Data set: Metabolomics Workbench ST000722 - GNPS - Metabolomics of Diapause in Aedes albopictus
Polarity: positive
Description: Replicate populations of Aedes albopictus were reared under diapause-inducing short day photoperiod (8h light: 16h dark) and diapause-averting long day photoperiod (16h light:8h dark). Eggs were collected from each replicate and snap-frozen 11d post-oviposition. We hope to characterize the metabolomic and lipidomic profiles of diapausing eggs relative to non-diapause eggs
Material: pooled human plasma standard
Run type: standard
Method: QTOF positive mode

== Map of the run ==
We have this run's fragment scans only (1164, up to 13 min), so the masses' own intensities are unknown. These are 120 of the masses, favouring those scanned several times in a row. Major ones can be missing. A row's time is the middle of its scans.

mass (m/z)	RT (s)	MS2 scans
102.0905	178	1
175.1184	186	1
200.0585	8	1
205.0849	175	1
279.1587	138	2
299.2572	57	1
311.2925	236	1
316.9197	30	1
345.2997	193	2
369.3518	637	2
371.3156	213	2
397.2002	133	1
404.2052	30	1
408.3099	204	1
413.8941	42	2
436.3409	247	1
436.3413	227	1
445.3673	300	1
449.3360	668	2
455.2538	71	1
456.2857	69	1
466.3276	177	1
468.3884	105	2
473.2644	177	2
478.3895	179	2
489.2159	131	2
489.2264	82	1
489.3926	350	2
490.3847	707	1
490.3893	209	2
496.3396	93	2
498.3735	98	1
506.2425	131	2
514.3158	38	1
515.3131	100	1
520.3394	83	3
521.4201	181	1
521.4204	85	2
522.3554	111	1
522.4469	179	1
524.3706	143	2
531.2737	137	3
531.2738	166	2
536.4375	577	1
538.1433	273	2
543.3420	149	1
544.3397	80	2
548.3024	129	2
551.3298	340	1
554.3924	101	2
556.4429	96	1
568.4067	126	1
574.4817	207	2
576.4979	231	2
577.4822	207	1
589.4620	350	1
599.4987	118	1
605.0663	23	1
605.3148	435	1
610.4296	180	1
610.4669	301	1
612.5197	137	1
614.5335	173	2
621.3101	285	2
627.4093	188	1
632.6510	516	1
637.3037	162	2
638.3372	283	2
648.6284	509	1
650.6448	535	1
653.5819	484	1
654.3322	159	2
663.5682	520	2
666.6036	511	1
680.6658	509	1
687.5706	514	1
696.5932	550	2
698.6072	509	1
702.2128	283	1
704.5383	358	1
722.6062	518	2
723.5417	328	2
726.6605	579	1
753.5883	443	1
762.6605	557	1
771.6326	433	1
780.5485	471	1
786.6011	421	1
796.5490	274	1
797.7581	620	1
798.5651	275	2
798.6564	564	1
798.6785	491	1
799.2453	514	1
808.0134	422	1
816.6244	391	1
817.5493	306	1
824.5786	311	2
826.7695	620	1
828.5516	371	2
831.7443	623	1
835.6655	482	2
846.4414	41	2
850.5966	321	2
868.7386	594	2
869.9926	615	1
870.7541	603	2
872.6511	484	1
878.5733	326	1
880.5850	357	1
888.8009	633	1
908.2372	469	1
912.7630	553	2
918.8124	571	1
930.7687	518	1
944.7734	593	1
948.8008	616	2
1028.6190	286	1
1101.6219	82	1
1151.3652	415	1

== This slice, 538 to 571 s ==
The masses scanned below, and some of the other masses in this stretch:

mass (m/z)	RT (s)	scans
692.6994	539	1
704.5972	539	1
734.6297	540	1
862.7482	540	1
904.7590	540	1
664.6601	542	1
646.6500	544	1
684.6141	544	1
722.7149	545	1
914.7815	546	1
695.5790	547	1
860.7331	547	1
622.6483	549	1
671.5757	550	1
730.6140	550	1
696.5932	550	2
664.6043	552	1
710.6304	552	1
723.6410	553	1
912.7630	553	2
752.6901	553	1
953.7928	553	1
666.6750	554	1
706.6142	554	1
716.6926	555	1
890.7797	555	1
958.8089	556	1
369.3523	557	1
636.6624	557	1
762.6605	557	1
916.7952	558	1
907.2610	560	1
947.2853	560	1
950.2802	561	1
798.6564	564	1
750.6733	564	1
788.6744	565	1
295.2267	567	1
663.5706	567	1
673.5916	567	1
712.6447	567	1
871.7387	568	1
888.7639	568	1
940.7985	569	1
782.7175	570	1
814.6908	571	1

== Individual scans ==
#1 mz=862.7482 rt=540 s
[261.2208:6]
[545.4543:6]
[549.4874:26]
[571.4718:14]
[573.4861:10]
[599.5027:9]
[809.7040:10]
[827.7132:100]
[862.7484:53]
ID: C53H100NO7+; most likely C53H96O7 as [M+NH4]+. No structure assigned. Estimated probability 0.94.
Peak assignments:
- 862.7484 precursor
- 827.7132 C53H95O6+ loss of H2O + NH3
- 809.7040 C53H93O5+ loss of 2 H2O + NH3
- 573.4861 C37H65O4+
- 549.4874 C35H65O4+
- 545.4543 C35H61O4+
- 261.2208 C18H29O+

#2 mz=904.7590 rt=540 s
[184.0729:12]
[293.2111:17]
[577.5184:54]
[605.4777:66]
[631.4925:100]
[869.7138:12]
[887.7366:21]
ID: C55H98O8, [M+NH4]+: TG 52:4;O2 or an isomer (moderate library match). (triacylglycerol).
Peak assignments:
- 887.7366 C55H99O8+ loss of NH3
- 631.4925 C39H67O6+
- 605.4777 C37H65O6+
- 577.5184 C37H69O4+
- 293.2111 C18H29O3+

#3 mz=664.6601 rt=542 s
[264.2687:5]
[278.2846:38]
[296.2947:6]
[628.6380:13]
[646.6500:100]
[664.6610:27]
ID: C43H86NO3+; most likely C43H85NO3 as [M+H]+. No structure assigned. Estimated probability 0.99. Likely class: Sphingolipids.
Peak assignments:
- 664.6610 precursor
- 646.6500 C43H84NO2+ loss of H2O
- 628.6380 C43H82NO+ loss of 2 H2O
- 296.2947 C19H38NO+
- 278.2846 C19H36N+
- 264.2687 C18H34N+

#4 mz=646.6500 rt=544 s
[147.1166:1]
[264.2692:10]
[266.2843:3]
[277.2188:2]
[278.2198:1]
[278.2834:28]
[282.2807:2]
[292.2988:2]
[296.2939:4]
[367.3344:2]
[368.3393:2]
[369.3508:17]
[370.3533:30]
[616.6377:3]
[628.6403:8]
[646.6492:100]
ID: Appears at about the same time as scan 3, and the two masses fit one molecule, C43H85NO3, as [M+H]+ there and [M+H-H2O]+ here. So this ion is probably C43H84NO2+.
Peak assignments:
- 646.6492 precursor
- 628.6403 C43H82NO+ loss of H2O
- 616.6377 C42H82NO+ loss of CH2O
- 296.2939 C19H38NO+
- 292.2988 C20H38N+
- 278.2834 C19H36N+
- 266.2843 C18H36N+
- 264.2692 C18H34N+
- 147.1166 C11H15+

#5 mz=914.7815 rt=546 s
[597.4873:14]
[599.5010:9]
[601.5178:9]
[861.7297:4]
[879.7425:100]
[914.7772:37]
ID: Best ion formula, uncertain: C57H104NO7+.
Peak assignments:
- 914.7772 precursor
- 879.7425 C57H99O6+ loss of H2O + NH3
- 861.7297 C57H97O5+ loss of 2 H2O + NH3
- 601.5178 C39H69O4+
- 599.5010 C39H67O4+
- 597.4873 C39H65O4+

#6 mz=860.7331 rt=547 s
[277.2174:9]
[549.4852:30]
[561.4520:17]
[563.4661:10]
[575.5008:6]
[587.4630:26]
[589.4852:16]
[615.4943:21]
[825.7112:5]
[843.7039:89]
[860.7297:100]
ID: Best ion formula, uncertain: C53H98NO7+.
Peak assignments:
- 860.7297 precursor
- 843.7039 C53H95O7+ loss of NH3
- 615.4943 C39H67O5+
- 589.4852 C37H65O5+
- 587.4630 C37H63O5+
- 575.5008 C37H67O4+
- 563.4661 C35H63O5+
- 561.4520 C35H61O5+
- 549.4852 C35H65O4+
- 277.2174 C18H29O2+

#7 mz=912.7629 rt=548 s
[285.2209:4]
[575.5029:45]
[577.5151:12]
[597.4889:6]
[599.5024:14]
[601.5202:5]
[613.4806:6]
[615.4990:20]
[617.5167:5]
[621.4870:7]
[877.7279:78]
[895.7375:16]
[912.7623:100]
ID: Best ion formula, uncertain: C57H102NO7+.
Peak assignments:
- 912.7623 precursor
- 895.7375 C57H99O7+ loss of NH3
- 877.7279 C57H97O6+ loss of H2O + NH3
- 617.5167 C39H69O5+
- 615.4990 C39H67O5+
- 613.4806 C39H65O5+
- 601.5202 C39H69O4+
- 599.5024 C39H67O4+
- 597.4889 C39H65O4+
- 577.5151 C37H69O4+
- 575.5029 C37H67O4+
- 285.2209 C20H29O+

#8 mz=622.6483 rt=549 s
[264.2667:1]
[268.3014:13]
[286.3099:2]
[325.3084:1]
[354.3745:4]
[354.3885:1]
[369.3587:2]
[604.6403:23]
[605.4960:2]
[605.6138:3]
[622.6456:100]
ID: C41H84NO2+; most likely C41H83NO2 as [M+H]+. No structure assigned. Estimated probability 0.95. Likely class: Fatty Acyls.
Ranked candidates for C41H83NO2 [M+H]+:
- CCCCCCCCCCCCCCCCCCCCCCC(=O)NC(C)C(O)CCCCCCCCCCCCCCC (in silico) 0.19
- none of these 0.81
Peak assignments:
- 622.6456 precursor
- 604.6403 C41H82NO+ loss of H2O
- 354.3745 C23H48NO+
- 325.3084 C21H41O2+
- 286.3099 C18H40NO+
- 264.2667 C18H34N+

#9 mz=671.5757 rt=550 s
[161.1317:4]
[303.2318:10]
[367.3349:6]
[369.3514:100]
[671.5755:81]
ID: Probably CE 20:5, C47H74O2, as [M+H]+. Estimated probability 0.75.
Peak assignments:
- 671.5755 precursor
- 369.3514 C27H45+
- 367.3349 C27H43+
- 303.2318 C20H31O2+
- 161.1317 C12H17+

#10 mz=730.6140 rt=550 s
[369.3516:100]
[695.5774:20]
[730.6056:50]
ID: Probably CE 22:6;O, C49H76O3, as [M+NH4]+. Estimated probability 0.85.
Peak assignments:
- 730.6056 precursor
- 695.5774 C49H75O2+ loss of H2O + NH3
- 369.3516 C27H45+

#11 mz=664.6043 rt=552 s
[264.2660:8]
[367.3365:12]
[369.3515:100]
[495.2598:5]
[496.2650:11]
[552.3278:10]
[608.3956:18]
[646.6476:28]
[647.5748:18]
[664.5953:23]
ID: CE 18:3, C45H74O2, [M+NH4]+; cholesteryl ester by its class-specific fragments.
Peak assignments:
- 664.5953 precursor
- 647.5748 C45H75O2+ loss of NH3
- 369.3515 C27H45+
- 367.3365 C27H43+

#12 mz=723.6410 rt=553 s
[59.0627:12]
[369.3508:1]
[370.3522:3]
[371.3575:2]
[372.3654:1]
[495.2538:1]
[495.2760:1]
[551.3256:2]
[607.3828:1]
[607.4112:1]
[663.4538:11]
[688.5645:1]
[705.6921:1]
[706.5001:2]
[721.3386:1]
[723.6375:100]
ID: Best ion formula, uncertain: C47H83N2O3+. This ion alone may not settle the call.

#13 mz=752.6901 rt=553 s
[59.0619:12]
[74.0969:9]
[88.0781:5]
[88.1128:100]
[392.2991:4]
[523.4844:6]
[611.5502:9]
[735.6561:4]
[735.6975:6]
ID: Small ions: 88.1128 C5H14N+, 74.0969 C4H12N+.

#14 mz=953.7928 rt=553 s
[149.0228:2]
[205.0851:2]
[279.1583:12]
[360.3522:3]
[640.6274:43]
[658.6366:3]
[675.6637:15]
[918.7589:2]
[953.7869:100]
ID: Ion formula C59H105N2O7+; adduct and structure open. This ion alone may not settle the call. Estimated probability 0.94.
Peak assignments:
- 953.7869 precursor
- 675.6637 C45H87O3+
- 640.6274 C43H80N2O+•
- 279.1583 C16H23O4+
- 205.0851 C12H13O3+
- 149.0228 C8H5O3+

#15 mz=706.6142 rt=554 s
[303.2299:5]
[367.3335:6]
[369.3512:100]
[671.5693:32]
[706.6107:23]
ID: Lipid CE 20:4;O (C47H76O3, [M+NH4]+); chains and positions are not fixed. Estimated probability 0.99.
Peak assignments:
- 706.6107 precursor
- 369.3512 C27H45+
- 367.3335 C27H43+
- 303.2299 C20H31O2+

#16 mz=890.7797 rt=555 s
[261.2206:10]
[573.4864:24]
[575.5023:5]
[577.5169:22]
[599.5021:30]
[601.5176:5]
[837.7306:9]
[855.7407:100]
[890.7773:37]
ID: C55H104NO7+; most likely C55H100O7 as [M+NH4]+. No structure assigned. Estimated probability 0.99. Likely class: Glycerolipids.
Peak assignments:
- 890.7773 precursor
- 855.7407 C55H99O6+ loss of H2O + NH3
- 837.7306 C55H97O5+ loss of 2 H2O + NH3
- 601.5176 C39H69O4+
- 577.5169 C37H69O4+
- 575.5023 C37H67O4+
- 573.4864 C37H65O4+
- 261.2206 C18H29O+

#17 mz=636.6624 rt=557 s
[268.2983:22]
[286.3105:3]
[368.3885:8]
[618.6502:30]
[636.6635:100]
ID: [M+H]+ of C42H85NO2; a weak lead is N-[(2S,3R)-3-hydroxyoctadecan-2-yl]tetracosanamide, CCCCCCCCCCCCCCCCCCCCCCCC(=O)NC(C)C(O)CCCCCCCCCCCCCCC or something close to it. Estimated probability 0.53.
Peak assignments:
- 636.6635 precursor
- 618.6502 C42H84NO+ loss of H2O
- 368.3885 C24H50NO+
- 286.3105 C18H40NO+
- 268.2983 C18H38N+

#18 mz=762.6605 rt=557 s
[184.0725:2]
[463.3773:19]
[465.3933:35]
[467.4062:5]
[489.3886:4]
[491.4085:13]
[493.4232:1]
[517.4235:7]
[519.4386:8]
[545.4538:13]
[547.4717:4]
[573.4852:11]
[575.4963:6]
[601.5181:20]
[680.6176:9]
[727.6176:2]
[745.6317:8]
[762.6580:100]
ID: Ion formula C47H88NO6+; adduct and structure open. Estimated probability 1.00.
Peak assignments:
- 762.6580 precursor
- 745.6317 C47H85O6+ loss of NH3
- 727.6176 C47H83O5+ loss of H2O + NH3
- 680.6176 C42H82NO5+ loss of C5H6O
- 601.5181 C39H69O4+ loss of C8H19NO2
- 573.4852 C37H65O4+ loss of C10H23NO2
- 547.4717 C35H63O4+
- 545.4538 C35H61O4+
- 519.4386 C33H59O4+
- 517.4235 C33H57O4+
- 493.4232 C31H57O4+
- 491.4085 C31H55O4+
- 467.4062 C29H55O4+
- 465.3933 C29H53O4+
- 463.3773 C29H51O4+

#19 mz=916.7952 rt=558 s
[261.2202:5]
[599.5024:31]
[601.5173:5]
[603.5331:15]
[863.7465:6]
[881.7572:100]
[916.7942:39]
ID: Best ion formula, uncertain: C57H106NO7+.
Peak assignments:
- 916.7942 precursor
- 881.7572 C57H101O6+ loss of H2O + NH3
- 863.7465 C57H99O5+ loss of 2 H2O + NH3
- 603.5331 C39H71O4+
- 601.5173 C39H69O4+
- 599.5024 C39H67O4+
- 261.2202 C18H29O+

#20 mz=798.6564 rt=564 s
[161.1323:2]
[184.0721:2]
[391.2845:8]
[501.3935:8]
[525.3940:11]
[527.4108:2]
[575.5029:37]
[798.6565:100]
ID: Best ion formula, uncertain: C50H88NO6+.
Peak assignments:
- 798.6565 precursor
- 575.5029 C37H67O4+
- 527.4108 C34H55O4+
- 525.3940 C34H53O4+
- 501.3935 C32H53O4+
- 391.2845 C24H39O4+
- 161.1323 C12H17+

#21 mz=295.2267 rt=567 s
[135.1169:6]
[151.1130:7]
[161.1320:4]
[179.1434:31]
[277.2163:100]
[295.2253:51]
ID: Ion formula C18H31O3+; adduct and structure open. Estimated probability 1.00.
Peak assignments:
- 295.2253 precursor
- 277.2163 C18H29O2+ loss of H2O
- 179.1434 C12H19O+ loss of C6H12O2
- 161.1320 C12H17+ loss of C6H14O3
- 135.1169 C10H15+ loss of C8H16O3

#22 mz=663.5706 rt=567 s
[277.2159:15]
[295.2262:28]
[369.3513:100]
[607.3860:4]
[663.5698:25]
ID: C45H75O3+; most likely C45H74O3 as [M+H]+. No structure assigned. Estimated probability 1.00. Likely class: Steroids and steroid derivatives.
Ranked candidates for C45H74O3 [M+H]+:
- CCCCCc1oc(CCCCCCC(=O)OC2CCC3(C)C(=CCC4C3CCC3(C)C(C(C)CCCC(C)C)CCC43)C2)c(C)c1C 0.14
- none of these 0.86
Peak assignments:
- 663.5698 precursor
- 369.3513 C27H45+
- 295.2262 C18H31O3+
- 277.2159 C18H29O2+

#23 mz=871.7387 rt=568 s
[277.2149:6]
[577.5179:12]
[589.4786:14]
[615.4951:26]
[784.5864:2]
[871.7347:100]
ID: Best ion formula, uncertain: C55H99O7+.
Peak assignments:
- 871.7347 precursor
- 615.4951 C39H67O5+
- 589.4786 C37H65O5+
- 577.5179 C37H69O4+
- 277.2149 C18H29O2+

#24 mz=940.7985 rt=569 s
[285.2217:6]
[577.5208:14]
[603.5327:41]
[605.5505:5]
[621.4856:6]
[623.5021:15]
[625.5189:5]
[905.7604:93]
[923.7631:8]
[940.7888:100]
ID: Best ion formula, uncertain: C59H106NO7+.
Peak assignments:
- 940.7888 precursor
- 923.7631 C59H103O7+ loss of NH3
- 905.7604 C59H101O6+ loss of H2O + NH3
- 625.5189 C41H69O4+
- 623.5021 C41H67O4+
- 605.5505 C39H73O4+
- 603.5327 C39H71O4+
- 285.2217 C20H29O+

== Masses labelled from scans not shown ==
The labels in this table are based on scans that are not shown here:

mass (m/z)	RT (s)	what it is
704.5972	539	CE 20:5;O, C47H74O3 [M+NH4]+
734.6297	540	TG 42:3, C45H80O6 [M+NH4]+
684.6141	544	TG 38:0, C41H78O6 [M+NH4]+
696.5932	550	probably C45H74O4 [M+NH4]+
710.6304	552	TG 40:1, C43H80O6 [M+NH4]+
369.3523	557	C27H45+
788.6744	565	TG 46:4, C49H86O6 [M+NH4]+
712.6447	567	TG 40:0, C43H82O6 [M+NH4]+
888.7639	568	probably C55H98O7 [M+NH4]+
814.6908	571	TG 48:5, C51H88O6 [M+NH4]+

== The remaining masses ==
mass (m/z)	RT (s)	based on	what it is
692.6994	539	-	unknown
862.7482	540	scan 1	probably C53H96O7 [M+NH4]+
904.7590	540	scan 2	tentatively TG 52:4;O2 or an isomer, C55H98O8 [M+NH4]+
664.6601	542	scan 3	probably C43H85NO3 [M+H]+
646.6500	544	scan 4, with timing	probably [M+H-H2O]+ of the molecule that gives 664.6601 (C43H85NO3)
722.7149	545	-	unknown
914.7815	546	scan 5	tentatively C57H104NO7+
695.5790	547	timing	probably [M+H-H2O]+ of the molecule that gives 730.6140 (likely CE 22:6;O)
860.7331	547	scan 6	tentatively C53H98NO7+
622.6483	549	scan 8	probably C41H83NO2 [M+H]+
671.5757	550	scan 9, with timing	likely CE 20:5, C47H74O2 [M+H]+, though it may just be [M+H-H2O]+ of the molecule that gives 706.6142 (CE 20:4;O)
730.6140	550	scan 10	likely CE 22:6;O, C49H76O3 [M+NH4]+
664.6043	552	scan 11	CE 18:3, C45H74O2 [M+NH4]+
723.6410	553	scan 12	tentatively C47H83N2O3+
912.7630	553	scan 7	tentatively C57H102NO7+
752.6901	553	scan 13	unknown
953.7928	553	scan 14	probably C59H105N2O7+
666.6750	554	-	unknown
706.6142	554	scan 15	CE 20:4;O, C47H76O3 [M+NH4]+
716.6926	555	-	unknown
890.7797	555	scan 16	probably C55H100O7 [M+NH4]+
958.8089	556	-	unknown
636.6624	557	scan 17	tentatively N-[(2S,3R)-3-hydroxyoctadecan-2-yl]tetracosanamide or an isomer, C42H85NO2 [M+H]+
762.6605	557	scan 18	C47H88NO6+
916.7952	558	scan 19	tentatively C57H106NO7+
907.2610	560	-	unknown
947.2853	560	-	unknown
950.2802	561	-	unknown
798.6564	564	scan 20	tentatively C50H88NO6+
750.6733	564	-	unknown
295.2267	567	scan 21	C18H31O3+
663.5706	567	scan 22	probably C45H74O3 [M+H]+
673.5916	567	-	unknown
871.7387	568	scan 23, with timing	probably [M+H]+ of the molecule that gives 888.7639 (C55H98O7)
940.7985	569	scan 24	tentatively C59H106NO7+
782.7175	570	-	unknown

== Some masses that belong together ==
- At 542 s, 2 masses probably come from one molecule, C43H85NO3: 664.6601 [M+H]+ and 646.6500 [M+H-H2O]+.
- At 550 s, 2 masses probably come from one molecule, likely CE 22:6;O (C49H76O3): 730.6140 [M+NH4]+ and 695.5790 [M+H-H2O]+.
- At 568 s, 2 masses probably come from one molecule, C55H98O7: 888.7639 [M+NH4]+ and 871.7387 [M+H]+.